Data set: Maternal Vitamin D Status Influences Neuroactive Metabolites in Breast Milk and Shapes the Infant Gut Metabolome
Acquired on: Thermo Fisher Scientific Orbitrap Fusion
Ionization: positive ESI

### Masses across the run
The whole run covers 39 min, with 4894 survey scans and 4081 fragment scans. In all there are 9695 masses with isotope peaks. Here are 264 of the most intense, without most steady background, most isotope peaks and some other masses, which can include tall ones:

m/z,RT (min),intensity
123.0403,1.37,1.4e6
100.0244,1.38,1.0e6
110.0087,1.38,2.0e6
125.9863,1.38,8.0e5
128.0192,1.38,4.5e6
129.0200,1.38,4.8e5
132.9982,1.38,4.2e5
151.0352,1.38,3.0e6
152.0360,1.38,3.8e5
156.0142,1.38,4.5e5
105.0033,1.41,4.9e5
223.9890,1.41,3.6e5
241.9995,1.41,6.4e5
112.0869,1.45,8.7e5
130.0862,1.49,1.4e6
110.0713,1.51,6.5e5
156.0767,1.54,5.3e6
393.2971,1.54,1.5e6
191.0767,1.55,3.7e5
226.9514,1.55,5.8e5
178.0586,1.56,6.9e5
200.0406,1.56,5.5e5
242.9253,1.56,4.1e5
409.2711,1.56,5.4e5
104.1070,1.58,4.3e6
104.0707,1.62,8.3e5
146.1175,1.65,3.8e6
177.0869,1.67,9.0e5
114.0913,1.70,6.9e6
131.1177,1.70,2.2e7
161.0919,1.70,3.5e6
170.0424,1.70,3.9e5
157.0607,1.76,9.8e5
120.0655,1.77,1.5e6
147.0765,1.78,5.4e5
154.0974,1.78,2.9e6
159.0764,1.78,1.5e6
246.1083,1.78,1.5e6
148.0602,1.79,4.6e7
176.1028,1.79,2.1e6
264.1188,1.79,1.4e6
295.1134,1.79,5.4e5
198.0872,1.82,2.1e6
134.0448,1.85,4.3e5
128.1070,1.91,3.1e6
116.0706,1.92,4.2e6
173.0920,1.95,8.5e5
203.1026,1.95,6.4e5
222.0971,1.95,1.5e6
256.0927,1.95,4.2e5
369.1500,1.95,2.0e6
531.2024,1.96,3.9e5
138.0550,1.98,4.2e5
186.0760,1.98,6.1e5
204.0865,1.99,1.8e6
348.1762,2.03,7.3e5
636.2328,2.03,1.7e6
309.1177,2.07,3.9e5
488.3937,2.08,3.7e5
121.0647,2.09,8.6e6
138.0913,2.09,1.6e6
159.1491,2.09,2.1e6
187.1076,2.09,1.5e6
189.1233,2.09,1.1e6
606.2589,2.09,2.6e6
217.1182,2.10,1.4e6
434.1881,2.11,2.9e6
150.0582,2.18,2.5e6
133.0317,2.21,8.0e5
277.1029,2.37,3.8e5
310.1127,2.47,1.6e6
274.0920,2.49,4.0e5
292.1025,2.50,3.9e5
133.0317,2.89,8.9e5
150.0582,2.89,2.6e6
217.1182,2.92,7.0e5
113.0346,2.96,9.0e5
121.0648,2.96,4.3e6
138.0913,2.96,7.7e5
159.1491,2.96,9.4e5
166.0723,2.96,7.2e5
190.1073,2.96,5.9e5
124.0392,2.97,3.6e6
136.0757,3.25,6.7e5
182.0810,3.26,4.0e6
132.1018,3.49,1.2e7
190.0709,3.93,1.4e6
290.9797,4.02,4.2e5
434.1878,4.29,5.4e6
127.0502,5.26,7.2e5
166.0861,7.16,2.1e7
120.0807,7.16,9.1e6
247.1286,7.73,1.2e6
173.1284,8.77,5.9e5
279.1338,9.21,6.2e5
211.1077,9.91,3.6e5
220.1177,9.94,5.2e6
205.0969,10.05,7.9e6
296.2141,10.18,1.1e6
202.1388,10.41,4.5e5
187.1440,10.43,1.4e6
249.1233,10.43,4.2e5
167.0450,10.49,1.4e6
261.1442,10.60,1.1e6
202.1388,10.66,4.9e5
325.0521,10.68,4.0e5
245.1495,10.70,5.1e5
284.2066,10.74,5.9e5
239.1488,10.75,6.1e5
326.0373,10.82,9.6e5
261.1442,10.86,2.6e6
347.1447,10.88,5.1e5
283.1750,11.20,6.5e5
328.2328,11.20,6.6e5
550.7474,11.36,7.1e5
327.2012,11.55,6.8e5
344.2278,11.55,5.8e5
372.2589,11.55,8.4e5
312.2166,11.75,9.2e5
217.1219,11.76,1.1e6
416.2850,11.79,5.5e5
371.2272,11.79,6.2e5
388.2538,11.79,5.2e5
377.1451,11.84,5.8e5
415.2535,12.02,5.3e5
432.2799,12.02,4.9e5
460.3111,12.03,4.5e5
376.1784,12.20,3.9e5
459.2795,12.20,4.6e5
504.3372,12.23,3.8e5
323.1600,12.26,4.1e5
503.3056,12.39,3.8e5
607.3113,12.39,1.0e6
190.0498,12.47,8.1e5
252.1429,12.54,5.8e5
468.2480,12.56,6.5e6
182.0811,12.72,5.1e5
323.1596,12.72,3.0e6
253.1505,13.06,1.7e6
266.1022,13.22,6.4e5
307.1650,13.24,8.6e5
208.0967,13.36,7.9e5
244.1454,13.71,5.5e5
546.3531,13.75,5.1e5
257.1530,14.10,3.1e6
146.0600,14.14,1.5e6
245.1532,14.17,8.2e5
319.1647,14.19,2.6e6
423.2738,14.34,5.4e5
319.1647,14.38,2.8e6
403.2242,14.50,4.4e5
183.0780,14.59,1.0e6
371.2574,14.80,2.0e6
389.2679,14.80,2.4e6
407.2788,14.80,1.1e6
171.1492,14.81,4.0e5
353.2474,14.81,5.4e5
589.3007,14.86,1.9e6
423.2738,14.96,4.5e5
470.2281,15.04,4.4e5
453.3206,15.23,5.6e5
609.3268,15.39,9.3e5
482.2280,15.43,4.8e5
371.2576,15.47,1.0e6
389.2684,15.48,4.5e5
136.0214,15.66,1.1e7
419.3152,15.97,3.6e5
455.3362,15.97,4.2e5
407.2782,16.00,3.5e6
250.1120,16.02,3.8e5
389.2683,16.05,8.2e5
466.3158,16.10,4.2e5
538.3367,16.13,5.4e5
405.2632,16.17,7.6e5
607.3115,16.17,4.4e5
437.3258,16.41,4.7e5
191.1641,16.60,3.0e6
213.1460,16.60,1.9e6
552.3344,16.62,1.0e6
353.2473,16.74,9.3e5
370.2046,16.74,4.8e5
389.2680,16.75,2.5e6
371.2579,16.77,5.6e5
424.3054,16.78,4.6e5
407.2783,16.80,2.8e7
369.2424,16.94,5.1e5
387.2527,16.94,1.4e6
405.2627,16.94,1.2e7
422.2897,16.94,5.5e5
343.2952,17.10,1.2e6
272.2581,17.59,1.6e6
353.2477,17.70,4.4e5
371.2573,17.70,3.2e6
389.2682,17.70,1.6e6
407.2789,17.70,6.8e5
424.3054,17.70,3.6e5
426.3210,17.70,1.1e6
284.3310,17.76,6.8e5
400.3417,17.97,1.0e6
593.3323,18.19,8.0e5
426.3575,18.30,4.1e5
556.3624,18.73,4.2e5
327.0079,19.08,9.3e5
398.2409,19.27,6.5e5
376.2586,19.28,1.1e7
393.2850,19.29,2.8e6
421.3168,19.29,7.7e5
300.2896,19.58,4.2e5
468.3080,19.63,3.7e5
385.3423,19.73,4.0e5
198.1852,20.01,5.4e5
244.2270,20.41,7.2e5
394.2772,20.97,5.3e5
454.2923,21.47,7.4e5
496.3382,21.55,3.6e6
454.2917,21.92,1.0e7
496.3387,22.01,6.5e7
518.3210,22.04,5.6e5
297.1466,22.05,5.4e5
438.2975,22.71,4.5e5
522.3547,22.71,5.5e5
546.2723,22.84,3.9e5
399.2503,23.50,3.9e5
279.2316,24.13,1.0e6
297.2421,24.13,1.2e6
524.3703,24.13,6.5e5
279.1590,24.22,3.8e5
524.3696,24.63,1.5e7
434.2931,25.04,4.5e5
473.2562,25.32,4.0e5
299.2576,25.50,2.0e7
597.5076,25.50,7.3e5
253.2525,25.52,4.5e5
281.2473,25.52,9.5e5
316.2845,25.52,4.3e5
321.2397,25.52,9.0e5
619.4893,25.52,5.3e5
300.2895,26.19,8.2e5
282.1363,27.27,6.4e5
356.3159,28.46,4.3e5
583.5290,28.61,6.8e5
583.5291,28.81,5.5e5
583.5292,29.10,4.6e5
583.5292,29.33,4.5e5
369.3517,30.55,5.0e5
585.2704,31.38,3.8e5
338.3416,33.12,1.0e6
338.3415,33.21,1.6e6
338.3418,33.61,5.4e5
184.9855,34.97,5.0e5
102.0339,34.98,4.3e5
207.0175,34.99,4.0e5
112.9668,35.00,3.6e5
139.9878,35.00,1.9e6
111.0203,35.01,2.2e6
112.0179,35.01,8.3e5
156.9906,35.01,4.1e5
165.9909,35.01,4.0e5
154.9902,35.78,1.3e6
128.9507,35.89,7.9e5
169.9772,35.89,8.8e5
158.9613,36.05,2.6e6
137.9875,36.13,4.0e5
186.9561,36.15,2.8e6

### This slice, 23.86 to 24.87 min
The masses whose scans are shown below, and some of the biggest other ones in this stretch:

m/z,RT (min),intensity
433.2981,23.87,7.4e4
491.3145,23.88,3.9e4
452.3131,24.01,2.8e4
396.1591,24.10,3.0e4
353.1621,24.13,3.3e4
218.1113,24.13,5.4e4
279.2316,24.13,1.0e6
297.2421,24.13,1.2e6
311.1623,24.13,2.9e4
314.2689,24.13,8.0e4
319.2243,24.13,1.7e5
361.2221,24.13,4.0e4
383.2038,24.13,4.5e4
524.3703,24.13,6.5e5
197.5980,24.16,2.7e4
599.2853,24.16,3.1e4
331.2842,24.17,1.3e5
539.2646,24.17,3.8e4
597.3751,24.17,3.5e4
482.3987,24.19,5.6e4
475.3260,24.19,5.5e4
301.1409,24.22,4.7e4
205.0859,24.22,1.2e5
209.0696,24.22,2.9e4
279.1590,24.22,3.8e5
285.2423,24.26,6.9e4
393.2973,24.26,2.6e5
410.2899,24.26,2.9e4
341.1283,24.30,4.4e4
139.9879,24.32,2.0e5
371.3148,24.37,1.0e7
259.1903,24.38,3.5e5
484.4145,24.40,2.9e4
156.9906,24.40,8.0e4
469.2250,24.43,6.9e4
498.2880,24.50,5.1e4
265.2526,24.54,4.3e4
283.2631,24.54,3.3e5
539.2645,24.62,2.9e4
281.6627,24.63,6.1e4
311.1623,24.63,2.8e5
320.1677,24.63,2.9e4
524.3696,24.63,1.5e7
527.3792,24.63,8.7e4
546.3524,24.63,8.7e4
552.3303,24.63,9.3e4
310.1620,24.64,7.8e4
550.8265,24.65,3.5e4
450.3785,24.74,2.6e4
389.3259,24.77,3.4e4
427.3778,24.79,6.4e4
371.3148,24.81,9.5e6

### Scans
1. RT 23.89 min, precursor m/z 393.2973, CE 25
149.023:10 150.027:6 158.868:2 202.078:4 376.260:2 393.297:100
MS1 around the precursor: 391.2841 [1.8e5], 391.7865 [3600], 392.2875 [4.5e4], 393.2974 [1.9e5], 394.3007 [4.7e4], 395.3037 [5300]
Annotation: Tentative composition C22H42NaO4+.

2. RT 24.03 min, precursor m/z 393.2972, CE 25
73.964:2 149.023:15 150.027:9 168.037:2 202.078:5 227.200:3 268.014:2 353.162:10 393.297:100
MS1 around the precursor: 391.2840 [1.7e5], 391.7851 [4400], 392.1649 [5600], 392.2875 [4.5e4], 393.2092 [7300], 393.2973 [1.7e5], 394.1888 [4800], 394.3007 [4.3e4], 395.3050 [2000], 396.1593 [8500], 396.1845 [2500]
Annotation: Ion formula C22H42NaO4+; adduct and structure open.

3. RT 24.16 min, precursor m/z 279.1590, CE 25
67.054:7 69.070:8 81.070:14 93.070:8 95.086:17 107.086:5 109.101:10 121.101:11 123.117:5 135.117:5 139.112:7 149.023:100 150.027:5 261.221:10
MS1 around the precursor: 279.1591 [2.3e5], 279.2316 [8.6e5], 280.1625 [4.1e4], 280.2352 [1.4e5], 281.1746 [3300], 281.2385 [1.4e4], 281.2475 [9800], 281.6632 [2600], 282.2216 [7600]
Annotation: Level 3: C16H22O4 | [M+H]+ | Dibutyl phthalate or isomer | CCCCOC(=O)c1ccccc1C(=O)OCCCC.
Assigned peaks: 67.054 C5H7+; 69.070 C5H9+; 81.070 C6H9+ (loss of C10H14O4); 93.070 C7H9+ (loss of C9H14O4); 95.086 C7H11+ (loss of C9H12O4); 109.101 C8H13+ (loss of C8H10O4); 121.101 C9H13+ (loss of C7H10O4); 123.117 C9H15+ (loss of C7H8O4); 135.117 C10H15+ (loss of C6H8O4); 149.023 C8H5O3+ (loss of C8H18O)

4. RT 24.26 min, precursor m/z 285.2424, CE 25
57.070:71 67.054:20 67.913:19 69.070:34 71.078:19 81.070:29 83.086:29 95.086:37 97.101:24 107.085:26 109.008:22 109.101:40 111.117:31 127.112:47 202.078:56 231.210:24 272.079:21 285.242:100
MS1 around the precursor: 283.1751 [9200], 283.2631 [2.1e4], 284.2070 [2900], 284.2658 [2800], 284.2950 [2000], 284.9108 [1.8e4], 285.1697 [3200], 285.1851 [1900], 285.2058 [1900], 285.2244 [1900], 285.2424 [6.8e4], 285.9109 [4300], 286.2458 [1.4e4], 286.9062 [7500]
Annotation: Ion formula C17H33O3+; adduct and structure open.
Assigned peaks: 57.070 C4H9+; 67.054 C5H7+; 69.070 C5H9+; 81.070 C6H9+; 83.086 C6H11+; 95.086 C7H11+ (loss of C10H22O3); 97.101 C7H13+ (loss of C10H20O3); 107.085 C8H11+; 109.101 C8H13+ (loss of C9H20O3); 111.117 C8H15+ (loss of C9H18O3); 127.112 C8H15O+ (loss of C9H18O2); 231.210 C17H27+ (loss of 3 H2O); 285.242 C17H33O3+ (precursor)

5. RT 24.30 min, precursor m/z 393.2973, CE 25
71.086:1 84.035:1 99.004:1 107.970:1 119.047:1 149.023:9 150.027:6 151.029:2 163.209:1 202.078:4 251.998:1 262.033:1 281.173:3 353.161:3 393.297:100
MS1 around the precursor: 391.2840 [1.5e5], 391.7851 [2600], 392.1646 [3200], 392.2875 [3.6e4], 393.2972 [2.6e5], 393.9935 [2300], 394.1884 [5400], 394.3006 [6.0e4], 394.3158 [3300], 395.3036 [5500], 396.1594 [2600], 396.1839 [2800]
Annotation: Ion formula C22H42NaO4+; adduct and structure open. This scan alone may not settle the call.

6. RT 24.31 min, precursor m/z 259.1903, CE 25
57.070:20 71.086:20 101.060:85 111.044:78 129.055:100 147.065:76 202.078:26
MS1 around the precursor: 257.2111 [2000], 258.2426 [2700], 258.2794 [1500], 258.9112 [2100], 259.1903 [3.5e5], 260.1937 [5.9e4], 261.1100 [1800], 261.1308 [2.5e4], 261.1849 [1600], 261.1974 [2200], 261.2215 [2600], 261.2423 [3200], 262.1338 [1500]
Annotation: Likely Mono(2-ethylhexyl) adipate, CCCCC(CC)COC(=O)CCCCC(=O)O or a close isomer (C14H26O4, [M+H]+).
Chance of each structure for C14H26O4 [M+H]+: Mono(2-ethylhexyl) adipate, CCCCC(CC)COC(=O)CCCCC(=O)O (0.20); Diisobutyl adipate, CC(C)COC(=O)CCCCC(=O)OCC(C)C (0.04); not listed (0.76)
Assigned peaks: 57.070 C4H9+; 71.086 C5H11+ (loss of C9H16O4); 101.060 C5H9O2+ (loss of C9H18O2); 111.044 C6H7O2+; 129.055 C6H9O3+ (loss of C8H18O); 147.065 C6H11O4+ (loss of C8H16)

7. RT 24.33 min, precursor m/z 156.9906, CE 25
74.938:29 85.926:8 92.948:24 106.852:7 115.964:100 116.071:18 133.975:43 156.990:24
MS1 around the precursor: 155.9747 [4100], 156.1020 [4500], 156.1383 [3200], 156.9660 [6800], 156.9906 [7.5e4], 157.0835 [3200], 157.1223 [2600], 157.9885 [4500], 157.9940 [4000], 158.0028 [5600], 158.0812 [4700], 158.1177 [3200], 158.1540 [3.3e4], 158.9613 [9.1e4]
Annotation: Likely inorganic or metal-containing ion.

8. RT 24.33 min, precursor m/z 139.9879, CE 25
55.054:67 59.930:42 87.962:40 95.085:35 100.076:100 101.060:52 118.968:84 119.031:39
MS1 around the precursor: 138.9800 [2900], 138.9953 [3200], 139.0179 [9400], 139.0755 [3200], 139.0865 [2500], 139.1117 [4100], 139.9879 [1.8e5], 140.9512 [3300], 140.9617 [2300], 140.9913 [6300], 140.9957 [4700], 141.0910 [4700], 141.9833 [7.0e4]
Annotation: Likely inorganic or metal-containing ion. This scan alone may not settle the call.

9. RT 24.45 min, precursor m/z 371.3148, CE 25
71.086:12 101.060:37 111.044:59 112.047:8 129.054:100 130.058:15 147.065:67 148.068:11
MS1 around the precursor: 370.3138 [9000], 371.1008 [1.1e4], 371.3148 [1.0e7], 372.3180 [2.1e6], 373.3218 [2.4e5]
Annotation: Di(2-ethylhexyl) adipate, C22H42O4, [M+H]+, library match (level 2). SMILES CCCCC(CC)COC(=O)CCCCC(=O)OCC(CC)CCCC.
Assigned peaks: 71.086 C5H11+; 101.060 C5H9O2+; 111.044 C6H7O2+; 129.054 C6H9O3+; 147.065 C6H11O4+

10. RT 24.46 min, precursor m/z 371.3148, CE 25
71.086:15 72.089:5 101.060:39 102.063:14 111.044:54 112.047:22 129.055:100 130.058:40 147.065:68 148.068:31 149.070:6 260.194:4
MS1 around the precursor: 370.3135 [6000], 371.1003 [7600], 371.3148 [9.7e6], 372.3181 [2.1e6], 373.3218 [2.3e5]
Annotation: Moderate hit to Di(2-ethylhexyl) adipate, CCCCC(CC)COC(=O)CCCCC(=O)OCC(CC)CCCC; C22H42O4 as [M+H]+. The formula is firmer than the structure.
Assigned peaks: 71.086 C5H11+; 101.060 C5H9O2+; 111.044 C6H7O2+; 129.055 C6H9O3+; 147.065 C6H11O4+

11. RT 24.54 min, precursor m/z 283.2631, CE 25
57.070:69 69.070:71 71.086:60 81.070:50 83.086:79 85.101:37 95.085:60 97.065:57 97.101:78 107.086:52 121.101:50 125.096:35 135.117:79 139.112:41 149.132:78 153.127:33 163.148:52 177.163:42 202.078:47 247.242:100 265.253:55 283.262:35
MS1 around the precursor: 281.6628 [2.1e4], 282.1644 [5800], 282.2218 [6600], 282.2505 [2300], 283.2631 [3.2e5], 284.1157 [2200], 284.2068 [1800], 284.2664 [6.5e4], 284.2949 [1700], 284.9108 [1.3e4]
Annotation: Ion formula C18H35O2+; adduct and structure open.
Assigned peaks: 57.070 C4H9+; 69.070 C5H9+; 71.086 C5H11+; 81.070 C6H9+; 83.086 C6H11+; 85.101 C6H13+ (loss of C12H22O2); 95.085 C7H11+ (loss of C11H24O2); 97.065 C6H9O+ (loss of C12H26O); 97.101 C7H13+ (loss of C11H22O2); 107.086 C8H11+; 121.101 C9H13+; 125.096 C8H13O+ (loss of C10H22O); 135.117 C10H15+; 139.112 C9H15O+ (loss of C9H20O); 149.132 C11H17+; 153.127 C10H17O+ (loss of C8H18O); 247.242 C18H31+ (loss of 2 H2O); 265.253 C18H33O+ (loss of H2O); 283.262 C18H35O2+ (precursor)

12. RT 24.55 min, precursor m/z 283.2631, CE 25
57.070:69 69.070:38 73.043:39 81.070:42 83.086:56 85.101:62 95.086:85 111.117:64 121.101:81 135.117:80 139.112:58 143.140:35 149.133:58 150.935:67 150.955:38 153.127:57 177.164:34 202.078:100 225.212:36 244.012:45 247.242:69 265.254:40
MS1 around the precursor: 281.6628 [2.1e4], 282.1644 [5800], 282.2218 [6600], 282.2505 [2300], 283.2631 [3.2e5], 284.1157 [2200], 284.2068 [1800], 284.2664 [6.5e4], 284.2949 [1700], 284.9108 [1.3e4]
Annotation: Ion formula C18H35O2+; adduct and structure open.
Assigned peaks: 57.070 C4H9+; 69.070 C5H9+; 81.070 C6H9+; 83.086 C6H11+; 85.101 C6H13+ (loss of C12H22O2); 95.086 C7H11+ (loss of C11H24O2); 111.117 C8H15+ (loss of C10H20O2); 121.101 C9H13+; 135.117 C10H15+; 139.112 C9H15O+ (loss of C9H20O); 149.133 C11H17+; 153.127 C10H17O+ (loss of C8H18O); 247.242 C18H31+ (loss of 2 H2O)

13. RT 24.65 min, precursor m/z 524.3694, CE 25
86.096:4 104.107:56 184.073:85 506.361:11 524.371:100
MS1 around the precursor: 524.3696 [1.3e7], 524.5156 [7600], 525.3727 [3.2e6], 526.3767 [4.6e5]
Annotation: Lipid: LPC 18:0 (C26H54NO7P, [M+H]+).
Assigned peaks: 86.096 C5H12N+; 104.107 C5H14NO+; 184.073 C5H15NO4P+; 506.361 C26H53NO6P+ (loss of H2O); 524.371 C26H55NO7P+ (precursor)

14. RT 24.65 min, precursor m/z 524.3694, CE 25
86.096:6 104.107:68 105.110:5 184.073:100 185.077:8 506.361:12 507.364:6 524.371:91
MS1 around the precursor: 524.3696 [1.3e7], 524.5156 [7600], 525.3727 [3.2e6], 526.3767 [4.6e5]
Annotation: Lipid: LPC 18:0 (C26H54NO7P, [M+H]+).
Assigned peaks: 86.096 C5H12N+; 104.107 C5H14NO+; 184.073 C5H15NO4P+; 506.361 C26H53NO6P+ (loss of H2O); 524.371 C26H55NO7P+ (precursor)

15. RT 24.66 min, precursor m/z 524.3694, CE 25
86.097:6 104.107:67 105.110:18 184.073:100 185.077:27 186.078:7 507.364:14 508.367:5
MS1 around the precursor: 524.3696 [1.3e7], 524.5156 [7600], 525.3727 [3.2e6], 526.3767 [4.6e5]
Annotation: Lipid: LPC 18:0 (C26H54NO7P, [M+H]+).
Assigned peaks: 86.097 C5H12N+; 104.107 C5H14NO+; 184.073 C5H15NO4P+

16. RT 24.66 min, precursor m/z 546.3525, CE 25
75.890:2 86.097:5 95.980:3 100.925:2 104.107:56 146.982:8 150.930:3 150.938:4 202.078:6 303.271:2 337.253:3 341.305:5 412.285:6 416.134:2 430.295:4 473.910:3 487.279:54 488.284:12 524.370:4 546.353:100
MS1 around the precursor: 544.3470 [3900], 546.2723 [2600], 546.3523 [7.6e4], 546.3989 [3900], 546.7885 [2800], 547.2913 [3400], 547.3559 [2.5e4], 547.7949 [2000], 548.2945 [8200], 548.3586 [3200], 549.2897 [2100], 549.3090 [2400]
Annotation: Appears at about the same time as scan 13, and the two masses fit one molecule, C26H54NO7P, as [M+H]+ there and [M+Na]+ here. Lipid LPC 18:0 (C26H54NO7P, [M+Na]+), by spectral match.
Assigned peaks: 86.097 C5H12N+; 104.107 C5H14NO+; 146.982 C2H5NaO4P+; 341.305 C21H41O3+; 487.279 C23H45NaO7P+ (loss of C3H9N); 546.353 C26H54NNaO7P+ (precursor)

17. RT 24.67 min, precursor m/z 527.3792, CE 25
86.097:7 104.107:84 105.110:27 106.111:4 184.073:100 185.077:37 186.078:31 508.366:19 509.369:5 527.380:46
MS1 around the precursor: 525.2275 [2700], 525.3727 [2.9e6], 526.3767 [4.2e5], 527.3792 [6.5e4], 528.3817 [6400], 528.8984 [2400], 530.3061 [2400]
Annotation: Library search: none. Formula: undetermined. Fragments with one fitting formula: 104.107 C5H14NO+, 86.097 C5H12N+.

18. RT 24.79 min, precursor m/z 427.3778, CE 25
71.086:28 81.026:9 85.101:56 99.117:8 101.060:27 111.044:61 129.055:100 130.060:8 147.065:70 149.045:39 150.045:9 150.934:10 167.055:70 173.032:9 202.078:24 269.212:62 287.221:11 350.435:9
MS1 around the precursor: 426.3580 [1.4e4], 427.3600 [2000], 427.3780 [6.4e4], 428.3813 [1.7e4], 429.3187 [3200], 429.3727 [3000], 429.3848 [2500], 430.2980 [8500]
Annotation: Likely formula C26H50O4 ([M+H]+, ion C26H51O4+).
Chance of each structure for C26H50O4 [M+H]+: bis(8-methylnonyl) hexanedioate, CC(C)CCCCCCCOC(=O)CCCCC(=O)OCCCCCCCC(C)C (0.13); didecyl hexanedioate, CCCCCCCCCCOC(=O)CCCCC(=O)OCCCCCCCCCC (0.05); CC(C)CCCC(C)CCOC(=O)CCCCC(=O)OCCC(C)CCCC(C)C (in silico) (0.04); bis(5-methyl-2-propan-2-ylhexyl) hexanedioate, CC(C)CCC(COC(=O)CCCCC(=O)OCC(CCC(C)C)C(C)C)C(C)C (0.04); bis(2-ethyloctyl) hexanedioate, CCCCCCC(CC)COC(=O)CCCCC(=O)OCC(CC)CCCCCC (0.04); not listed (0.70)
Assigned peaks: 71.086 C5H11+; 85.101 C6H13+; 99.117 C7H15+; 101.060 C5H9O2+; 111.044 C6H7O2+; 129.055 C6H9O3+; 147.065 C6H11O4+; 269.212 C16H29O3+ (loss of C10H22O); 287.221 C16H31O4+ (loss of C10H20)

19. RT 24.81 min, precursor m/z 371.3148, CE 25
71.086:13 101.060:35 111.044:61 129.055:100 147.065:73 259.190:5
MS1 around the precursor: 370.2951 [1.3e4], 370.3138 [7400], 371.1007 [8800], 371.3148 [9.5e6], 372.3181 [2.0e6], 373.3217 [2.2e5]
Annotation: C22H42O4, seen as [M+H]+. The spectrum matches Di(2-ethylhexyl) adipate, CCCCC(CC)COC(=O)CCCCC(=O)OCC(CC)CCCC (MSI level 2).
Assigned peaks: 71.086 C5H11+; 101.060 C5H9O2+; 111.044 C6H7O2+; 129.055 C6H9O3+; 147.065 C6H11O4+; 259.190 C14H27O4+ from *OC(=O)CCCCC(=O)OCC(CC)CCCC

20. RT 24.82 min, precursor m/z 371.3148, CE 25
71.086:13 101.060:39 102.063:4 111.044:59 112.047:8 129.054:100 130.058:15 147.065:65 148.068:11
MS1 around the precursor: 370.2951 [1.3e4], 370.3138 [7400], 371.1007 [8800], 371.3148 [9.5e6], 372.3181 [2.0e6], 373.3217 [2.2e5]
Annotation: Neutral formula C22H42O4 ([M+H]+); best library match Di(2-ethylhexyl) adipate, SMILES CCCCC(CC)COC(=O)CCCCC(=O)OCC(CC)CCCC.
Assigned peaks: 71.086 C5H11+; 101.060 C5H9O2+; 111.044 C6H7O2+; 129.054 C6H9O3+; 147.065 C6H11O4+

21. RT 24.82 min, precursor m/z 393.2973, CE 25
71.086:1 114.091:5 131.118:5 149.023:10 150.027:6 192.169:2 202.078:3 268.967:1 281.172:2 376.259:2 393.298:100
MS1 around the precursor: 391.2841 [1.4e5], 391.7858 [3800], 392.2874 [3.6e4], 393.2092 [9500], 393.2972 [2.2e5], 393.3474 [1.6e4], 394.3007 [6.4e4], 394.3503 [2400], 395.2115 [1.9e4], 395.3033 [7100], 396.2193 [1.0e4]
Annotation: Ion formula C22H42NaO4+; adduct and structure open.

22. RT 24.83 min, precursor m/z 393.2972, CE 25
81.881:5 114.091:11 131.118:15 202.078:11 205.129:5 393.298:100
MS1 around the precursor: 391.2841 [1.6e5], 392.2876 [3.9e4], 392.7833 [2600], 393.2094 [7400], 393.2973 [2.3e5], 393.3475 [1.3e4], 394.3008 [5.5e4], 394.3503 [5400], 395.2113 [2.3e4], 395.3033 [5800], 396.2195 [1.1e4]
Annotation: Ion formula C22H42NaO4+; adduct and structure open. This scan alone may not settle the call.

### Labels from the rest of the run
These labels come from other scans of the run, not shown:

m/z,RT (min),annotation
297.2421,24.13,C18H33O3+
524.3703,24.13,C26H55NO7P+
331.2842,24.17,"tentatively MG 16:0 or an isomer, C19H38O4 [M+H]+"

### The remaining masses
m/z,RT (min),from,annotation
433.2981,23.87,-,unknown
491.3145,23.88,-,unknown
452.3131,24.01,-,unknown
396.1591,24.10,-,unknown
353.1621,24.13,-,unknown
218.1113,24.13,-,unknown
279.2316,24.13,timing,probably [M+H-H2O]+ of the molecule that gives 297.2421 (C18H32O3)
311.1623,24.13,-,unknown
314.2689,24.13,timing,probably [M+NH4]+ of the molecule that gives 297.2421 (C18H32O3)
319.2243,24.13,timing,probably [M+Na]+ of the molecule that gives 297.2421 (C18H32O3)
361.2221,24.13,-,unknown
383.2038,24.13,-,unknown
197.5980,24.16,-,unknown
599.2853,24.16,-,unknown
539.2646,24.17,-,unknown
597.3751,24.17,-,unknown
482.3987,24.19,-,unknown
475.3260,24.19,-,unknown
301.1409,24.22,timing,"probably [M+Na]+ of the molecule that gives 279.1590 (tentatively Dibutyl phthalate or an isomer), usually a lab contaminant"
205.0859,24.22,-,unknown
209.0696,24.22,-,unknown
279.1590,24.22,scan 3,"tentatively Dibutyl phthalate or an isomer, C16H22O4 [M+H]+, usually a lab contaminant"
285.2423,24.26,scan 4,C17H33O3+
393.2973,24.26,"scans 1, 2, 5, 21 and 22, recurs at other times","tentatively C22H42NaO4+ (perhaps background, or a peak's tail)"
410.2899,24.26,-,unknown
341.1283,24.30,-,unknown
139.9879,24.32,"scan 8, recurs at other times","probably an inorganic or metal-containing ion (perhaps background, or a peak's tail)"
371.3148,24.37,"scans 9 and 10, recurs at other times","putatively Di(2-ethylhexyl) adipate, C22H42O4 [M+H]+, usually a lab contaminant (perhaps background, or a peak's tail)"
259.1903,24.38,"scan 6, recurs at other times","likely Mono(2-ethylhexyl) adipate or an isomer, C14H26O4 [M+H]+, usually a lab contaminant (perhaps background, or a peak's tail)"
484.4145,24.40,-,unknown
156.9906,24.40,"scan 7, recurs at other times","probably an inorganic or metal-containing ion (perhaps background, or a peak's tail)"
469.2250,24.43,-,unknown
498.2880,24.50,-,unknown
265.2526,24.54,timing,probably an in-source fragment of the molecule that gives 283.2631 (C18H35O2+)
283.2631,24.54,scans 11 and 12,C18H35O2+
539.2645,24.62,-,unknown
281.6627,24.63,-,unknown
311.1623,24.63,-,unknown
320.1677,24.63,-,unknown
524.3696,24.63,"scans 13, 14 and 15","LPC 18:0, C26H54NO7P [M+H]+"
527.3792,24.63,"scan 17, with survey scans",probably an isotope peak of 524.3696
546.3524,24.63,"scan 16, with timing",probably [M+Na]+ of the molecule that gives 524.3696 (LPC 18:0)
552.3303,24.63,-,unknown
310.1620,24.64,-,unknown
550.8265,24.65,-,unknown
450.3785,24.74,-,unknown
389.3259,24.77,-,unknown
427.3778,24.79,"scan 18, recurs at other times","probably C26H50O4 [M+H]+ (perhaps background, or a peak's tail)"
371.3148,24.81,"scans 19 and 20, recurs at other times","putatively Di(2-ethylhexyl) adipate, C22H42O4 [M+H]+, usually a lab contaminant (perhaps background, or a peak's tail)"

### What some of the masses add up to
- At 24.13 min, 4 masses probably come from one molecule, C18H32O3: 297.2421 [M+H]+, 319.2243 [M+Na]+, 314.2689 [M+NH4]+ and 279.2316 [M+H-H2O]+.
- At 24.22 min, 2 masses probably come from one molecule, tentatively Dibutyl phthalate or an isomer (C16H22O4), usually a lab contaminant: 279.1590 [M+H]+ and 301.1409 [M+Na]+.
- At 24.63 min, 2 masses probably come from one molecule, LPC 18:0 (C26H54NO7P): 524.3696 [M+H]+ and 546.3524 [M+Na]+.